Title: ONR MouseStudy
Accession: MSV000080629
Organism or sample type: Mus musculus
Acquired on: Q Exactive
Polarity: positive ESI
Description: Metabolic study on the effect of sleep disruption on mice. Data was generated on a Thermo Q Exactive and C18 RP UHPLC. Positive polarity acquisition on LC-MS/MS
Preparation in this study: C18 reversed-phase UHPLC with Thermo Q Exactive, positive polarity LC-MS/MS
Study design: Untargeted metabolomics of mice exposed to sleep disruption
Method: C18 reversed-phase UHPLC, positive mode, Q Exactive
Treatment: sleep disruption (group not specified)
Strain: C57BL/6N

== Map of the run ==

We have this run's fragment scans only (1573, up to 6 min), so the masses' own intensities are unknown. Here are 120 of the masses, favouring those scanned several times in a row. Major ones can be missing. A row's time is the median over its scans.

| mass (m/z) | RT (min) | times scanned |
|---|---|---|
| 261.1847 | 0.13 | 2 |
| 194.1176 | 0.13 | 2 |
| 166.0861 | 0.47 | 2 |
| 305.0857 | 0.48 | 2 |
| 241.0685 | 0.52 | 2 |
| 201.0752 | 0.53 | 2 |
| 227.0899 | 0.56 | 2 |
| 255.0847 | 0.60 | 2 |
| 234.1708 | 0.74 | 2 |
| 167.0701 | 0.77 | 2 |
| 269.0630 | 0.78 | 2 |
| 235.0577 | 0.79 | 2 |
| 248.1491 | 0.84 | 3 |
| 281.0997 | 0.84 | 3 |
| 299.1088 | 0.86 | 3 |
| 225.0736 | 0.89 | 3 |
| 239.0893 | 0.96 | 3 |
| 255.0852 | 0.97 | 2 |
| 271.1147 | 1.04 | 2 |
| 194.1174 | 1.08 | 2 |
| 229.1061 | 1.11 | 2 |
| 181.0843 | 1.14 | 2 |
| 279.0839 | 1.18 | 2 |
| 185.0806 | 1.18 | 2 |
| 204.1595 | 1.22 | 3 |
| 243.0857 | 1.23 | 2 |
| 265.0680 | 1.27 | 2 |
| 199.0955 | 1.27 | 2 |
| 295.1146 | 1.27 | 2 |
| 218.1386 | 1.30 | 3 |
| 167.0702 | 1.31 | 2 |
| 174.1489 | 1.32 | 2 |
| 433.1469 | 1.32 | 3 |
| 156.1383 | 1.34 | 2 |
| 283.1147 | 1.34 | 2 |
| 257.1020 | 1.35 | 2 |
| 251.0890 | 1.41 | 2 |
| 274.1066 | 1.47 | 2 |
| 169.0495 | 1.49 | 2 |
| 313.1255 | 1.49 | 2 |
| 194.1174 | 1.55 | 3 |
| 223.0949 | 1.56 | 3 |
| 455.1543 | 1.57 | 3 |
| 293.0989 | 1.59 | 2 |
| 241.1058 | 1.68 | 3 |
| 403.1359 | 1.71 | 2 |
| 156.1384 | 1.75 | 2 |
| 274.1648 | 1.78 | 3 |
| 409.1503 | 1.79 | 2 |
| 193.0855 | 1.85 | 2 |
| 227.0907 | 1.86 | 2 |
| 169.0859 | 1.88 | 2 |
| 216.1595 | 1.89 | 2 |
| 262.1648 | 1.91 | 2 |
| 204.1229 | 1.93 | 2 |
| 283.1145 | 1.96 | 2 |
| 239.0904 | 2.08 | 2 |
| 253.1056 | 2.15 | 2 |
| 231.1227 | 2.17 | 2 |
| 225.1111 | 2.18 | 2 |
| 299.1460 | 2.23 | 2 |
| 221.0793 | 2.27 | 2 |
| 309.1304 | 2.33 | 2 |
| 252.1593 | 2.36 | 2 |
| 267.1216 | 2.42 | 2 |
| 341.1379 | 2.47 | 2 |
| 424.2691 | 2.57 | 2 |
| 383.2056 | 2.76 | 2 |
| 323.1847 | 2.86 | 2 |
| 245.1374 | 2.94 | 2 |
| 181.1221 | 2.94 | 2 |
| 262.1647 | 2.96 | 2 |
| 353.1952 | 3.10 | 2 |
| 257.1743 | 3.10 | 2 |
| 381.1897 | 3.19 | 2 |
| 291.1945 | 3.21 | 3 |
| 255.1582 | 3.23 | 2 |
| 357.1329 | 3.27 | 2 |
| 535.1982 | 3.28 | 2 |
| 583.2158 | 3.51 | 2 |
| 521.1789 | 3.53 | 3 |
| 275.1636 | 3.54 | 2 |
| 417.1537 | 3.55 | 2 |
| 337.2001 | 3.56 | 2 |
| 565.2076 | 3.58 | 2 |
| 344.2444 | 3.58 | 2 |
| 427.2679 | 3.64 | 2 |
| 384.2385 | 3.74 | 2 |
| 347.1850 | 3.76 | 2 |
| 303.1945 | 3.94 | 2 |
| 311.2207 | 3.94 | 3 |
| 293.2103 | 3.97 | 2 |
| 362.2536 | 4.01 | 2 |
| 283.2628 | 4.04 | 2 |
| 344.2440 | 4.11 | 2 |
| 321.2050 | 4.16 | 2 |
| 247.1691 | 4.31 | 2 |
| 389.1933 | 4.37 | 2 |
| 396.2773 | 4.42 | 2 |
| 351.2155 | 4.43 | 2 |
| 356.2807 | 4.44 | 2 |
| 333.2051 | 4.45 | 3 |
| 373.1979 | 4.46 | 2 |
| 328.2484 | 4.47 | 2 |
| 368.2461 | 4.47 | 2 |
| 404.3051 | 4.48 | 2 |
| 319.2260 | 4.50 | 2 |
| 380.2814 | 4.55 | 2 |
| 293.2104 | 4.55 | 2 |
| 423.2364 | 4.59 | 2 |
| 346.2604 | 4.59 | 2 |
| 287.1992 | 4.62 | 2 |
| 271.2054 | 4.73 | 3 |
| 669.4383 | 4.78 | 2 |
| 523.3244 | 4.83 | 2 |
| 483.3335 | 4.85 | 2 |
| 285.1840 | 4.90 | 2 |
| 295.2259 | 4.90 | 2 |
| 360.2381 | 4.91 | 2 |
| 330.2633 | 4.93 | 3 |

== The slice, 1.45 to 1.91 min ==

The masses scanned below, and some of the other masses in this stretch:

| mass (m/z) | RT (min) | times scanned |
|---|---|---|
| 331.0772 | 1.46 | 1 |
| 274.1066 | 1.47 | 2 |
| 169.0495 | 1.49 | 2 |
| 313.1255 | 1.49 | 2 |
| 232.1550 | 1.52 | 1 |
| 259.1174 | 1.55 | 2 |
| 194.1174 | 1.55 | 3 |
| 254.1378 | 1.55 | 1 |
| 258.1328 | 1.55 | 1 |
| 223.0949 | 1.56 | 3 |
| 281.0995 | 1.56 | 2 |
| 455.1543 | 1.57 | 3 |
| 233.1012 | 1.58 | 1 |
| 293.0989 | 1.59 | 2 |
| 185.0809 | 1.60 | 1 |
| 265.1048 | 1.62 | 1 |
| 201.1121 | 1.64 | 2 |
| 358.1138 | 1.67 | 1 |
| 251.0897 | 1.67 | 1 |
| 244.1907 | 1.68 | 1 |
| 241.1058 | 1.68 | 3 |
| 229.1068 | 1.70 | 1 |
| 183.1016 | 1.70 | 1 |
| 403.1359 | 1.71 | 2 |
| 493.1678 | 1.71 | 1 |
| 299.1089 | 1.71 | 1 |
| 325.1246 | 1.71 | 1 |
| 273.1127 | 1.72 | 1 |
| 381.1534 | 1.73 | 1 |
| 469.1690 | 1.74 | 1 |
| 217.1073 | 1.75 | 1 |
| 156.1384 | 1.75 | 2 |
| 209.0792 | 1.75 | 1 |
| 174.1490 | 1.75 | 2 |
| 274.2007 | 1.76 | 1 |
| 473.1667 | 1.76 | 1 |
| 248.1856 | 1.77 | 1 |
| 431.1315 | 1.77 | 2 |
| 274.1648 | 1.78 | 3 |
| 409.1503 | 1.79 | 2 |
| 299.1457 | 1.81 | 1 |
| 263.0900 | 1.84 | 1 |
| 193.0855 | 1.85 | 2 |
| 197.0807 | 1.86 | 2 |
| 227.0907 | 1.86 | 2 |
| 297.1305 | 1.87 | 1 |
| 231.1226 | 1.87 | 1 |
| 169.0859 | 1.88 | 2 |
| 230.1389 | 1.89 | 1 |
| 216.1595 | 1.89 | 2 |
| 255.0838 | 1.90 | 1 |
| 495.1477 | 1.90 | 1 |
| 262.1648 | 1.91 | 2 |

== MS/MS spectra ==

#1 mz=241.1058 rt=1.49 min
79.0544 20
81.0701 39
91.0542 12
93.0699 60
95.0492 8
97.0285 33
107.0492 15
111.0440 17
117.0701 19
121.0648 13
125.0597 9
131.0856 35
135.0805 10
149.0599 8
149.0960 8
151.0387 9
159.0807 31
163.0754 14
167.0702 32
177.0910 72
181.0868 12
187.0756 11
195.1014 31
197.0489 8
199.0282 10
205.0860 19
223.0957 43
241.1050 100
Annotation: Best ion formula, uncertain: C12H17O5+. Estimated probability 0.70.
Assigned peaks: 79.0544 C6H7+; 81.0701 C6H9+; 91.0542 C7H7+; 93.0699 C7H9+; 95.0492 C6H7O+; 97.0285 C5H5O2+; 107.0492 C7H7O+; 111.0440 C6H7O2+; 117.0701 C9H9+; 121.0648 C8H9O+; 125.0597 C7H9O2+; 131.0856 C10H11+; 135.0805 C9H11O+; 149.0599 C9H9O2+; 149.0960 C10H13O+; 151.0387 C8H7O3+; 159.0807 C11H11O+; 163.0754 C10H11O2+; 167.0702 C9H11O3+; 177.0910 C11H13O2+; 181.0868 C10H13O3+; 187.0756 C12H11O2+; 195.1014 C11H15O3+; 205.0860 C12H13O3+; 223.0957 C12H15O4+; 241.1050 C12H17O5+ precursor

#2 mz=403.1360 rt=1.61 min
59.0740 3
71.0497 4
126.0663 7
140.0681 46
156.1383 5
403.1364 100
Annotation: Best ion formula, uncertain: C19H24NaO8+. Another ion of the same compound would help confirm this.

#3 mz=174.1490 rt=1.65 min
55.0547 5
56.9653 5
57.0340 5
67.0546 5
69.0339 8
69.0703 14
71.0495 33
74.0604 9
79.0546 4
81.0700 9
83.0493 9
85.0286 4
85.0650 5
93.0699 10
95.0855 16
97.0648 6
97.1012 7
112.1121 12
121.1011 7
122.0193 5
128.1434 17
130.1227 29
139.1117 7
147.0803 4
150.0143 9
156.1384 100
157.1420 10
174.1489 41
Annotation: Ion formula C9H20NO2+; adduct and structure open. Estimated probability 1.00.
Assigned peaks: 55.0547 C4H7+; 57.0340 C3H5O+; 67.0546 C5H7+; 69.0339 C4H5O+; 69.0703 C5H9+; 71.0495 C4H7O+; 74.0604 C3H8NO+; 79.0546 C6H7+; 81.0700 C6H9+; 83.0493 C5H7O+; 85.0286 C4H5O2+; 85.0650 C5H9O+; 93.0699 C7H9+; 95.0855 C7H11+; 97.0648 C6H9O+; 97.1012 C7H13+; 112.1121 C7H14N+; 128.1434 C8H18N+; 130.1227 C7H16NO+; 139.1117 C9H15O+; 156.1384 C9H18NO+; 174.1489 C9H20NO2+ precursor

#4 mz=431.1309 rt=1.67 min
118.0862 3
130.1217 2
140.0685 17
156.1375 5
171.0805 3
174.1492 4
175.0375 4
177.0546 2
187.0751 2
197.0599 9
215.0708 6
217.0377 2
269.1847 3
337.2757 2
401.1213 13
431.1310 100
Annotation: C20H24NaO9+; most likely C20H24O9 as [M+Na]+. No structure assigned. Another ion of the same compound would help confirm this. Estimated probability 0.81.
Assigned peaks: 171.0805 C12H11O+; 175.0375 C8H8NaO3+; 177.0546 C10H9O3+; 187.0751 C12H11O2+; 197.0599 C13H9O2+; 215.0708 C13H11O3+; 401.1213 C19H22NaO8+; 431.1310 C20H24NaO9+ precursor

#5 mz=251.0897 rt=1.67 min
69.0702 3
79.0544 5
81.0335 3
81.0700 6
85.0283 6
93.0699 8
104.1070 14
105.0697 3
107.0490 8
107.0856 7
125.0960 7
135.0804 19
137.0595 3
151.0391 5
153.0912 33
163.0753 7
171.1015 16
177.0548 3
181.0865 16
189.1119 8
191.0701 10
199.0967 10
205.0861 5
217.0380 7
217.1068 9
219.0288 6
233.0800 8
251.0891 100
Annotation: Best ion formula, uncertain: C13H15O5+. Estimated probability 0.69.
Assigned peaks: 69.0702 C5H9+; 79.0544 C6H7+; 81.0335 C5H5O+; 81.0700 C6H9+; 85.0283 C4H5O2+; 93.0699 C7H9+; 105.0697 C8H9+; 107.0490 C7H7O+; 107.0856 C8H11+; 135.0804 C9H11O+; 137.0595 C8H9O2+; 151.0391 C8H7O3+; 153.0912 C9H13O2+; 163.0753 C10H11O2+; 177.0548 C10H9O3+; 181.0865 C10H13O3+; 191.0701 C11H11O3+; 205.0861 C12H13O3+; 233.0800 C13H13O4+; 251.0891 C13H15O5+ precursor

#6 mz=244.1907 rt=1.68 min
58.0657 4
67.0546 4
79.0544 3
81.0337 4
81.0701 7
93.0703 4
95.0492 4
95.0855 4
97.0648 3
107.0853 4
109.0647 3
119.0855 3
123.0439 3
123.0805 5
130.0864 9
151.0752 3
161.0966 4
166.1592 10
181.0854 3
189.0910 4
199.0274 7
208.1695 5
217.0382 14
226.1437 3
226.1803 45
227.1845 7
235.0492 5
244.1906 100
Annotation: Best ion formula, uncertain: C13H26NO3+. Estimated probability 0.87.
Assigned peaks: 58.0657 C3H8N+; 67.0546 C5H7+; 79.0544 C6H7+; 81.0337 C5H5O+; 81.0701 C6H9+; 93.0703 C7H9+; 95.0492 C6H7O+; 95.0855 C7H11+; 97.0648 C6H9O+; 107.0853 C8H11+; 109.0647 C7H9O+; 119.0855 C9H11+; 123.0439 C7H7O2+; 123.0805 C8H11O+; 130.0864 C6H12NO2+; 166.1592 C11H20N+; 208.1695 C13H22NO+; 226.1803 C13H24NO2+; 244.1906 C13H26NO3+ precursor

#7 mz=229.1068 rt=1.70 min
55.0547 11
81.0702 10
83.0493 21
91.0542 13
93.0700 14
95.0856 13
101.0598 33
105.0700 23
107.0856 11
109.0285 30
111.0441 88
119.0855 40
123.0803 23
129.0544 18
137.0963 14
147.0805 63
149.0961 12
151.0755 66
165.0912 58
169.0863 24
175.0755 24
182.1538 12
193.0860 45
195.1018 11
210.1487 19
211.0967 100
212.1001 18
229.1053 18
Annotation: Best ion formula, uncertain: C11H17O5+. A better scan would help confirm this. Estimated probability 0.84.
Assigned peaks: 55.0547 C4H7+; 81.0702 C6H9+; 83.0493 C5H7O+; 91.0542 C7H7+; 93.0700 C7H9+; 95.0856 C7H11+; 101.0598 C5H9O2+; 105.0700 C8H9+; 107.0856 C8H11+; 109.0285 C6H5O2+; 111.0441 C6H7O2+; 119.0855 C9H11+; 123.0803 C8H11O+; 129.0544 C6H9O3+; 137.0963 C9H13O+; 147.0805 C10H11O+; 149.0961 C10H13O+; 151.0755 C9H11O2+; 165.0912 C10H13O2+; 169.0863 C9H13O3+; 175.0755 C11H11O2+; 193.0860 C11H13O3+; 211.0967 C11H15O4+; 229.1053 C11H17O5+ precursor

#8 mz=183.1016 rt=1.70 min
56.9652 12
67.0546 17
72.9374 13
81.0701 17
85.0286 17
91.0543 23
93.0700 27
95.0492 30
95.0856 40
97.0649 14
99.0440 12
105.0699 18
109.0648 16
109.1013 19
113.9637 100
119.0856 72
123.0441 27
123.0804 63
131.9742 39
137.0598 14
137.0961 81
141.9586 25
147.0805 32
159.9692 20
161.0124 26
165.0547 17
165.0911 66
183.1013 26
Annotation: C10H15O3+; most likely C10H14O3 as [M+H]+. No structure assigned. Estimated probability 0.77.
Assigned peaks: 67.0546 C5H7+; 81.0701 C6H9+; 85.0286 C4H5O2+; 91.0543 C7H7+; 93.0700 C7H9+; 95.0492 C6H7O+; 95.0856 C7H11+; 97.0649 C6H9O+; 99.0440 C5H7O2+; 105.0699 C8H9+; 109.0648 C7H9O+; 109.1013 C8H13+; 119.0856 C9H11+; 123.0441 C7H7O2+; 123.0804 C8H11O+; 137.0598 C8H9O2+; 137.0961 C9H13O+; 147.0805 C10H11O+; 165.0911 C10H13O2+; 183.1013 C10H15O3+ precursor

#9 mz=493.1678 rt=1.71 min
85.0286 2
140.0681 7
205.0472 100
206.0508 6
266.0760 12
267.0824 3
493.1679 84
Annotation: C22H30NaO11+; most likely C22H30O11 as [M+Na]+. No structure assigned. Estimated probability 0.96.
Ranked candidates for C22H30O11 [M+Na]+: 0.18 COc1cc(C(O)C(CO)Oc2c(OC)cc(C(O)C(O)CO)cc2OC)cc(OC)c1O (in silico); 0.82 not listed
Assigned peaks: 205.0472 C9H10NaO4+; 493.1679 C22H30NaO11+ precursor

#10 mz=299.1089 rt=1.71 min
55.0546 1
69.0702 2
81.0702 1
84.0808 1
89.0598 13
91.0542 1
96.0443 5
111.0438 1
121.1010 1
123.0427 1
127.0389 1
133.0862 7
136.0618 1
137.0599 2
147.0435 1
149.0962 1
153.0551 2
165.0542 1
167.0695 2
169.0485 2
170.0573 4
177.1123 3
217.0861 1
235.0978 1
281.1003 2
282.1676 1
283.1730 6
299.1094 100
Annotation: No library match. Formula: undetermined. Losses from the precursor: H2O to 281.1003. By mass alone: 91.0542 C7H7+, 89.0598 C4H9O2+, 84.0808 C5H10N+, 81.0702 C6H9+, 69.0702 C5H9+, 55.0546 C4H7+. Often a marker: 89.0598 (polyethylene glycol unit); isomers are possible.

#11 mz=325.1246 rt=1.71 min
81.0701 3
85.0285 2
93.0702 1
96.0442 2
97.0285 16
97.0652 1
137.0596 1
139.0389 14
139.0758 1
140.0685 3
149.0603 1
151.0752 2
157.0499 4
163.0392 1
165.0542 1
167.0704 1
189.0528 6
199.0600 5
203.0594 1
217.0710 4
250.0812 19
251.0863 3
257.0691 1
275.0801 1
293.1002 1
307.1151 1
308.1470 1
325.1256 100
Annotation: Best ion formula, uncertain: C14H22NaO7+. A better scan would help confirm this. Estimated probability 0.78.
Assigned peaks: 81.0701 C6H9+; 85.0285 C4H5O2+; 93.0702 C7H9+; 97.0285 C5H5O2+; 97.0652 C6H9O+; 137.0596 C8H9O2+; 139.0389 C7H7O3+; 139.0758 C8H11O2+; 149.0603 C9H9O2+; 151.0752 C9H11O2+; 157.0499 C7H9O4+; 163.0392 C9H7O3+; 165.0542 C9H9O3+; 167.0704 C9H11O3+; 189.0528 C9H10NaO3+; 199.0600 C9H11O5+; 217.0710 C9H13O6+; 293.1002 C13H18NaO6+; 307.1151 C14H20NaO6+; 325.1256 C14H22NaO7+ precursor

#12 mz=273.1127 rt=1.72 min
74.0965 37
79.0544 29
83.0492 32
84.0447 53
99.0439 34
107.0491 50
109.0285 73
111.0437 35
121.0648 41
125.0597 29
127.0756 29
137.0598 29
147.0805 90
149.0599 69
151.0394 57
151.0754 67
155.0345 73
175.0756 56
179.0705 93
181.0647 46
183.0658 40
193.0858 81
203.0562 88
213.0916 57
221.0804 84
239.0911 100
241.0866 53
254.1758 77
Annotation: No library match. Formula: undetermined. Losses from the precursor: CH4O to 241.0866, C2H4O2 to 213.0916. By mass alone: 84.0447 C4H6NO+, 79.0544 C6H7+, 74.0965 C4H12N+. Often a marker: 84.0447 (glutamate or glutamine fragment); isomers are possible.

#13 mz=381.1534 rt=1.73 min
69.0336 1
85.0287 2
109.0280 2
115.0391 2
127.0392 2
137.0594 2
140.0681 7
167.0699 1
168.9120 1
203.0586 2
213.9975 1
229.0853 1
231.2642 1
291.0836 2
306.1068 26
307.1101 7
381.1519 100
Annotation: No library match. Formula: undetermined. By mass alone: 115.0391 C5H7O3+, 85.0287 C4H5O2+.

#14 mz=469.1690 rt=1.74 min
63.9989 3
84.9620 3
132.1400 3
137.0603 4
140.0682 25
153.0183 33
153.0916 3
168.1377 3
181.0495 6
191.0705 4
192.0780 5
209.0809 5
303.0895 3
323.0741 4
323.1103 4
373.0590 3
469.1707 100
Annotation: [M+Na]+ of C20H30O11; a weak lead is COc1ccc(CCOC2OC(COC3OCC(O)C(O)C3O)C(O)C(O)C2O)cc1 or something close to it. A better scan would help confirm this. Estimated probability 0.55.
Ranked candidates for C20H30O11 [M+Na]+: 0.17 COc1ccc(CCOC2OC(COC3OCC(O)C(O)C3O)C(O)C(O)C2O)cc1; 0.83 not listed
Assigned peaks: 137.0603 C8H9O2+; 153.0183 C7H5O4+; 153.0916 C9H13O2+; 181.0495 C9H9O4+; 191.0705 C11H11O3+; 209.0809 C11H13O4+; 323.0741 C13H16NaO8+; 323.1103 C14H20NaO7+; 469.1707 C20H30NaO11+ precursor

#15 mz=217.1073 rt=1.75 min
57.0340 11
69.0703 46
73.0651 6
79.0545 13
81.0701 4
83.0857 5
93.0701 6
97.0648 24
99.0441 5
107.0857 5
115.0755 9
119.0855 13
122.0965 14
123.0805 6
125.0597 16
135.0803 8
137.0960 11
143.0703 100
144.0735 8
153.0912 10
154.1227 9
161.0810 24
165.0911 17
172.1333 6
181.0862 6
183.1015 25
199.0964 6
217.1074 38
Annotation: C10H17O5+; most likely C10H16O5 as [M+H]+. No structure assigned. Estimated probability 0.73.
Assigned peaks: 57.0340 C3H5O+; 69.0703 C5H9+; 73.0651 C4H9O+; 79.0545 C6H7+; 81.0701 C6H9+; 83.0857 C6H11+; 93.0701 C7H9+; 97.0648 C6H9O+; 99.0441 C5H7O2+; 107.0857 C8H11+; 115.0755 C6H11O2+; 119.0855 C9H11+; 123.0805 C8H11O+; 125.0597 C7H9O2+; 135.0803 C9H11O+; 137.0960 C9H13O+; 143.0703 C7H11O3+; 153.0912 C9H13O2+; 161.0810 C7H13O4+; 181.0862 C10H13O3+; 199.0964 C10H15O4+; 217.1074 C10H17O5+ precursor

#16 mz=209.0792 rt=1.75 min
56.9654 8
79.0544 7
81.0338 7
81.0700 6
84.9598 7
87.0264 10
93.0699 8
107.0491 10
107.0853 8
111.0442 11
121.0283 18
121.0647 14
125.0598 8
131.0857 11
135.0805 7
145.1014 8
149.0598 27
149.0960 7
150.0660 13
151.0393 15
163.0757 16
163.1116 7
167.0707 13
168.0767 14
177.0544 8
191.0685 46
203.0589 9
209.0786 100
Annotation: C9H14NaO4+; most likely C9H14O4 as [M+Na]+. No structure assigned. Another ion of the same compound would help confirm this. Estimated probability 0.70.
Assigned peaks: 79.0544 C6H7+; 81.0338 C5H5O+; 81.0700 C6H9+; 93.0699 C7H9+; 107.0491 C7H7O+; 107.0853 C8H11+; 111.0442 C6H7O2+; 121.0283 C7H5O2+; 121.0647 C8H9O+; 125.0598 C7H9O2+; 135.0805 C9H11O+; 149.0598 C9H9O2+; 167.0707 C9H11O3+; 191.0685 C9H12NaO3+; 209.0786 C9H14NaO4+ precursor

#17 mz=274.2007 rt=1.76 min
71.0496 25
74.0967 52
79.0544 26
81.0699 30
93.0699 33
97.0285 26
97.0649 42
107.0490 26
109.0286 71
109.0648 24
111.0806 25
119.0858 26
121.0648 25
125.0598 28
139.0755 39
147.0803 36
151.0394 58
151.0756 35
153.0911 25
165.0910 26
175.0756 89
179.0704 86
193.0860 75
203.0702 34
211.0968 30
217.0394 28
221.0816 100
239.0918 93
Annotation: Best ion formula, uncertain: C14H28NO4+. Another ion of the same compound would help confirm this. Estimated probability 0.64.
Assigned peaks: 71.0496 C4H7O+; 74.0967 C4H12N+; 79.0544 C6H7+; 81.0699 C6H9+; 93.0699 C7H9+; 97.0285 C5H5O2+; 97.0649 C6H9O+; 107.0490 C7H7O+; 109.0286 C6H5O2+; 109.0648 C7H9O+; 111.0806 C7H11O+; 119.0858 C9H11+; 121.0648 C8H9O+; 125.0598 C7H9O2+; 139.0755 C8H11O2+; 147.0803 C10H11O+

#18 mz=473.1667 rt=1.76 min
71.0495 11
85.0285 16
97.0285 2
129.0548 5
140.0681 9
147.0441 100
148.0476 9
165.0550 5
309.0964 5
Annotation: C21H29O12+; most likely C21H28O12 as [M+H]+. No structure assigned. Estimated probability 0.99.
Assigned peaks: 71.0495 C4H7O+; 85.0285 C4H5O2+; 129.0548 C6H9O3+; 147.0441 C9H7O2+; 165.0550 C9H9O3+; 309.0964 C15H17O7+

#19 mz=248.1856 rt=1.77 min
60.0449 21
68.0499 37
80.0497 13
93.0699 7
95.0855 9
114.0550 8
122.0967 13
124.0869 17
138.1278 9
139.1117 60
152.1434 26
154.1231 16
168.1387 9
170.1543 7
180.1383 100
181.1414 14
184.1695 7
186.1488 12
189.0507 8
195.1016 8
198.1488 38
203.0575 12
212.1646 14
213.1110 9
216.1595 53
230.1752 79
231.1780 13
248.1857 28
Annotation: C12H26NO4+; most likely C12H25NO4 as [M+H]+. No structure assigned. Estimated probability 0.94.
Assigned peaks: 60.0449 C2H6NO+; 68.0499 C4H6N+; 80.0497 C5H6N+; 93.0699 C7H9+; 95.0855 C7H11+; 114.0550 C5H8NO2+; 122.0967 C8H12N+; 138.1278 C9H16N+; 139.1117 C9H15O+; 152.1434 C10H18N+; 154.1231 C9H16NO+; 168.1387 C10H18NO+; 170.1543 C10H20NO+; 180.1383 C11H18NO+; 184.1695 C11H22NO+; 186.1488 C10H20NO2+; 198.1488 C11H20NO2+; 212.1646 C12H22NO2+; 216.1595 C11H22NO3+; 230.1752 C12H24NO3+; 248.1857 C12H26NO4+ precursor

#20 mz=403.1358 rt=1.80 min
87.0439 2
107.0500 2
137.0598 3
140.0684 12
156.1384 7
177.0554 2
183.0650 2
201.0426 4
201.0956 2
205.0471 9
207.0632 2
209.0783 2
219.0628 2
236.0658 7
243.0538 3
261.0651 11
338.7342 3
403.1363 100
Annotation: Best ion formula, uncertain: C19H24NaO8+. A better scan would help confirm this.

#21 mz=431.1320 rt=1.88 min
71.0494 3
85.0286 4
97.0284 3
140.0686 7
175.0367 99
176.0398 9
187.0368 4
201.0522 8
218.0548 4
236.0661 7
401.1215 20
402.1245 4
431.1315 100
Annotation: C20H24NaO9+; most likely C20H24O9 as [M+Na]+. No structure assigned. Estimated probability 0.86.
Ranked candidates for C20H24O9 [M+Na]+: 0.15 COc1cc(C(=O)C(CO)Oc2ccc(C(O)C(O)CO)cc2OC)ccc1O (in silico); 0.85 not listed
Assigned peaks: 175.0367 C8H8NaO3+; 201.0522 C10H10NaO3+; 401.1215 C19H22NaO8+; 431.1315 C20H24NaO9+ precursor

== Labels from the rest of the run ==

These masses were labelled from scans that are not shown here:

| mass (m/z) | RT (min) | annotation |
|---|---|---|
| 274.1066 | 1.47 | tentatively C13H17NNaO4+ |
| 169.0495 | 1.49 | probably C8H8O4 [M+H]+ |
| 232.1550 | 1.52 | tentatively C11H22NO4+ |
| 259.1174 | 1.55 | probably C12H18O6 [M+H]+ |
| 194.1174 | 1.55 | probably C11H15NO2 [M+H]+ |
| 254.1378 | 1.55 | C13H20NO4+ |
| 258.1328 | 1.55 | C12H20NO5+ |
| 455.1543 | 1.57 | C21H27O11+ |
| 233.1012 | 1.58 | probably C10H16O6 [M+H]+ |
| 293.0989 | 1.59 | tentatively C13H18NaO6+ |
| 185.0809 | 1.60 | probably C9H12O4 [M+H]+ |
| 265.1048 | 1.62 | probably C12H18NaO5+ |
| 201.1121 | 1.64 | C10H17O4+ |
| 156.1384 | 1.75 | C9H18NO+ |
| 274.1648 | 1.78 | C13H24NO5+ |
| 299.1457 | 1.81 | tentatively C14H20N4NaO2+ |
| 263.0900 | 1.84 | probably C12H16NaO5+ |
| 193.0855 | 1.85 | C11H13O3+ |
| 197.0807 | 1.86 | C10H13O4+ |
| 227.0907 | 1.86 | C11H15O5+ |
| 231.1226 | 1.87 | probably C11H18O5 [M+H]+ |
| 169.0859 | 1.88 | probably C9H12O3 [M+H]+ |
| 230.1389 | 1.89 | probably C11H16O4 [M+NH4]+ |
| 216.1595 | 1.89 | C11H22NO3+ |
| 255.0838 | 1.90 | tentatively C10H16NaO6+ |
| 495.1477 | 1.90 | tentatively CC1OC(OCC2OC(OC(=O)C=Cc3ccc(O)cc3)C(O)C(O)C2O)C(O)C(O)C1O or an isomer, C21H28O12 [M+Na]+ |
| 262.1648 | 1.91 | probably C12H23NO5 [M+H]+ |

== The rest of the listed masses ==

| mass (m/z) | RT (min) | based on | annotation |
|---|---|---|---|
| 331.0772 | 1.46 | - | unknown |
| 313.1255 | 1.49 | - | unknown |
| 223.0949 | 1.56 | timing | probably [M+H-2H2O]+ of the molecule that gives 259.1174 (C12H18O6) |
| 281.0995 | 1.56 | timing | probably [M+Na]+ of the molecule that gives 259.1174 (C12H18O6) |
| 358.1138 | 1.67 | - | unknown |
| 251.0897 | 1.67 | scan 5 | tentatively C13H15O5+ |
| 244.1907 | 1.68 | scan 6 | tentatively C13H26NO3+ |
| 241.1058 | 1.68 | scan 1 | tentatively C12H17O5+ |
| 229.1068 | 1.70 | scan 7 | tentatively C11H17O5+ |
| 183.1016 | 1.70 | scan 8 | probably C10H14O3 [M+H]+ |
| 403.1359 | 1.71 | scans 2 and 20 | tentatively C19H24NaO8+ |
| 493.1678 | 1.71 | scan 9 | probably C22H30O11 [M+Na]+ |
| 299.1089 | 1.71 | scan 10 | unknown |
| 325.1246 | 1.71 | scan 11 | tentatively C14H22NaO7+ |
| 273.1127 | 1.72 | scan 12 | unknown |
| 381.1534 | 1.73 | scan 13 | unknown |
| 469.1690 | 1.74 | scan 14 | tentatively COc1ccc(CCOC2OC(COC3OCC(O)C(O)C3O)C(O)C(O)C2O)cc1 or an isomer, C20H30O11 [M+Na]+ |
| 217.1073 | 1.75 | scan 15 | probably C10H16O5 [M+H]+ |
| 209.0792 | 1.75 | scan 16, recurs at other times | probably C9H14O4 [M+Na]+ (perhaps background, or a peak's tail) |
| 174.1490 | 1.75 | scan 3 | C9H20NO2+ |
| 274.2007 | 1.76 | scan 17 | tentatively C14H28NO4+ |
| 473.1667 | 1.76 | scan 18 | probably C21H28O12 [M+H]+ |
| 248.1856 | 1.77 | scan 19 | probably C12H25NO4 [M+H]+ |
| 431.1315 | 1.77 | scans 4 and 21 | probably C20H24O9 [M+Na]+ |
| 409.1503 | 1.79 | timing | probably [M+H]+ of the molecule that gives 431.1315 (C20H24O9) |
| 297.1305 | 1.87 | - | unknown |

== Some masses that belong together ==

- At 1.55 min, 3 masses probably come from one molecule, C12H18O6: 259.1174 [M+H]+, 281.0995 [M+Na]+ and 223.0949 [M+H-2H2O]+.
- At 1.77 min, 2 masses probably come from one molecule, C20H24O9: 431.1315 [M+Na]+ and 409.1503 [M+H]+.